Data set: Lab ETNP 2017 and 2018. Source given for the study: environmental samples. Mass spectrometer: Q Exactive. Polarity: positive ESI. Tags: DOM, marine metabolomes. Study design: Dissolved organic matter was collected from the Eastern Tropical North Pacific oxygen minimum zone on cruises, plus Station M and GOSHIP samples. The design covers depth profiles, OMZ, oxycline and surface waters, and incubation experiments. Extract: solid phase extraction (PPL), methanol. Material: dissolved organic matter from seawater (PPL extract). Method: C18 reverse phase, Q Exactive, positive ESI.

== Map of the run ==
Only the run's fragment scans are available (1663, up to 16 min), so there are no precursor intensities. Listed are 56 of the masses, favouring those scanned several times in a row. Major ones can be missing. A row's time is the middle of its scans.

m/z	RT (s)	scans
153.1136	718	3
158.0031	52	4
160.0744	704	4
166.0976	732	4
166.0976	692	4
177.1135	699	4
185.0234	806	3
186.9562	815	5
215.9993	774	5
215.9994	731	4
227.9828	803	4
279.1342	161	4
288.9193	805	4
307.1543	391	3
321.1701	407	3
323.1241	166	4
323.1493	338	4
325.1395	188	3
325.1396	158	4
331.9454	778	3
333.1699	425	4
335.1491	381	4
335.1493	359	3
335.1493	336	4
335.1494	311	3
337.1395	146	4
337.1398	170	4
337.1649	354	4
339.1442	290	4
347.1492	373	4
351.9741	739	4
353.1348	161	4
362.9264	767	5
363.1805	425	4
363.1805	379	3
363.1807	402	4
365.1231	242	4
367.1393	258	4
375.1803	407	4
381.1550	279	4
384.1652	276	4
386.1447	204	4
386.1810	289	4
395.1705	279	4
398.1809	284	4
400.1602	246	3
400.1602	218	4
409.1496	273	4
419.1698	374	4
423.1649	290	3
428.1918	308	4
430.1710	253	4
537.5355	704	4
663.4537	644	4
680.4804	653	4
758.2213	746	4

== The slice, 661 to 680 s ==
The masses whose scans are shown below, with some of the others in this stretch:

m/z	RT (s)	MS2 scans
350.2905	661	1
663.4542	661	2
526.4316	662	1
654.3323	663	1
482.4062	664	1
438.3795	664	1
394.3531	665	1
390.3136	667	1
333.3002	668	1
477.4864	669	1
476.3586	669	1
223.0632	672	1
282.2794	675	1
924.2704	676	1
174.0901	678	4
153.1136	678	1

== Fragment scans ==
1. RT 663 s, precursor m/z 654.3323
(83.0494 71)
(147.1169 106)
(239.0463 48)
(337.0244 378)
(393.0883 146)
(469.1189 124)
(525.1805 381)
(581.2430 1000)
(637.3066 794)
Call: [M+NH4]+ of C33H50O8P2; best candidate, uncertain: CC(C)(C)c1ccc(OP2(=O)OCC3(CO2)COP(=O)(Oc2ccc(C(C)(C)C)cc2C(C)(C)C)OC3)c(C(C)(C)C)c1. (p = 0.66). Class: Organic phosphoric acids and derivatives.
Chance of each structure for C33H50O8P2 [M+NH4]+: CC(C)(C)c1ccc(OP2(=O)OCC3(CO2)COP(=O)(Oc2ccc(C(C)(C)C)cc2C(C)(C)C)OC3)c(C(C)(C)C)c1 (0.66); not listed (0.34)
Assigned peaks: m/z 637.3066 C33H51O8P2+ loss of NH3; m/z 581.2430 C29H43O8P2+ loss of C4H11N; m/z 525.1805 C25H35O8P2+; m/z 469.1189 C21H27O8P2+; m/z 393.0883 C15H23O8P2+; m/z 337.0244 C11H15O8P2+; m/z 239.0463 C11H12O4P+; m/z 147.1169 C11H15+; m/z 83.0494 C5H7O+

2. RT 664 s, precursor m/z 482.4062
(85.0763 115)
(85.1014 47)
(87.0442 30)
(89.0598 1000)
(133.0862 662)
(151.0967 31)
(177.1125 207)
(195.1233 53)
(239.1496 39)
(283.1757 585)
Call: C25H56NO7+; most likely C25H52O7 as [M+NH4]+. No structure assigned. (p = 0.88). Class: Organooxygen compounds.
Chance of each structure for C25H52O7 [M+NH4]+: CCCCCCCCCCCCCOCCOCCOCCOCCOCCOCCO (0.27); CCCCCCCCCCCC(C)OCCOCCOCCOCCOCCOCCO (in silico) (0.08); not listed (0.65)
Assigned peaks: m/z 283.1757 C12H27O7+; m/z 195.1233 C8H19O5+; m/z 85.1014 C6H13+

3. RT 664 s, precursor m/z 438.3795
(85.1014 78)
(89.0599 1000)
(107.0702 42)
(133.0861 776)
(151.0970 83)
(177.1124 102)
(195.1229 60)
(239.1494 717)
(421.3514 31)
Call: C23H52NO6+; most likely C23H48O6 as [M+NH4]+. No structure assigned. (p = 0.89). Class: Organooxygen compounds.
Chance of each structure for C23H48O6 [M+NH4]+: 2-[2-[2-[2-(2-tridecoxyethoxy)ethoxy]ethoxy]ethoxy]ethanol, CCCCCCCCCCCCCOCCOCCOCCOCCOCCO (0.20); CCCCCCCCCCCC(C)OCCOCCOCCOCCOCCO (in silico) (0.11); not listed (0.69)
Assigned peaks: m/z 239.1494 C10H23O6+; m/z 195.1229 C8H19O5+; m/z 151.0970 C6H15O4+; m/z 107.0702 C4H11O3+; m/z 85.1014 C6H13+

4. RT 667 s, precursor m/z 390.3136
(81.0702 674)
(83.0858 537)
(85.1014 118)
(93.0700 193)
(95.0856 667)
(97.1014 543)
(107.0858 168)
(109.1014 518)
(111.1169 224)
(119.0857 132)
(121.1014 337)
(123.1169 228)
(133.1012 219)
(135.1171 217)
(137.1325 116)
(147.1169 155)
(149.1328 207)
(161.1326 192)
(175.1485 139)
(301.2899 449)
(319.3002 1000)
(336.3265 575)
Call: By mass alone: 161.1326 C12H17+, 149.1328 C11H17+, 147.1169 C11H15+, 137.1325 C10H17+, 135.1171 C10H15+, 133.1012 C10H13+, 123.1169 C9H15+, 121.1014 C9H13+, 119.0857 C9H11+, 111.1169 C8H15+, 109.1014 C8H13+, 107.0858 C8H11+, 97.1014 C7H13+, 95.0856 C7H11+, 93.0700 C7H9+, 85.1014 C6H13+, 83.0858 C6H11+, 81.0702 C6H9+.

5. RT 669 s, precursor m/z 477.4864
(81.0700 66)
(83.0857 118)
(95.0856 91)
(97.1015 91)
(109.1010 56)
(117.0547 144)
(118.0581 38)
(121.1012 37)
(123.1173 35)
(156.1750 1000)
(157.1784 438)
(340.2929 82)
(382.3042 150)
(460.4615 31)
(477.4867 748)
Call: By mass alone: 156.1750 C10H22N+, 117.0547 C5H9O3+, 109.1010 C8H13+, 97.1015 C7H13+, 95.0856 C7H11+, 83.0857 C6H11+, 81.0700 C6H9+.

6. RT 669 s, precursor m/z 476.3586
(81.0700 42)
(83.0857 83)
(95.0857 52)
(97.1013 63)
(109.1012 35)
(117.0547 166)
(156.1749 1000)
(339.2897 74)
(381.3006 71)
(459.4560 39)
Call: Composition C25H50NO7+; not identified further. A better scan would help confirm this. (p = 0.95).
Assigned peaks: m/z 381.3006 C23H41O4+; m/z 339.2897 C21H39O3+; m/z 156.1749 C10H22N+; m/z 117.0547 C5H9O3+; m/z 97.1013 C7H13+; m/z 95.0857 C7H11+; m/z 83.0857 C6H11+; m/z 81.0700 C6H9+

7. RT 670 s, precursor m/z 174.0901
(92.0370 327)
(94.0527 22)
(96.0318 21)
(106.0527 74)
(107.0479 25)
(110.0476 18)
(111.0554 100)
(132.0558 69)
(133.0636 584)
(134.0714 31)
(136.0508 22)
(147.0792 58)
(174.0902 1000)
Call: By mass alone: 134.0714 C7H8N3+, 132.0558 C7H6N3+.

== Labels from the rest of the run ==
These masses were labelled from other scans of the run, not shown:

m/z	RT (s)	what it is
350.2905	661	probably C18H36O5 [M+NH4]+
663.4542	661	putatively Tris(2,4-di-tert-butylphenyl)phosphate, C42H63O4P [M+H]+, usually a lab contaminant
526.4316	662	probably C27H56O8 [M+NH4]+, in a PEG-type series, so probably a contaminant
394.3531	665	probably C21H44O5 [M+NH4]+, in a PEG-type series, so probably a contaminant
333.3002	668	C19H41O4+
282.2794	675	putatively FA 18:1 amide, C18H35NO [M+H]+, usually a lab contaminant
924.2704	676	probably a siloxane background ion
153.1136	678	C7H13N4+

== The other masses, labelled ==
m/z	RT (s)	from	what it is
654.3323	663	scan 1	tentatively CC(C)(C)c1ccc(OP2(=O)OCC3(CO2)COP(=O)(Oc2ccc(C(C)(C)C)cc2C(C)(C)C)OC3)c(C(C)(C)C)c1, C33H50O8P2 [M+NH4]+, usually a lab contaminant
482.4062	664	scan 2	probably C25H52O7 [M+NH4]+, in a PEG-type series, so probably a contaminant
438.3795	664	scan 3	probably C23H48O6 [M+NH4]+, in a PEG-type series, so probably a contaminant
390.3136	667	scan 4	unassigned
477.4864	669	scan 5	unassigned
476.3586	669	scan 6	probably C25H50NO7+
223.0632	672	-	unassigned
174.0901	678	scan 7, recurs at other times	unassigned (perhaps background, or a peak's tail)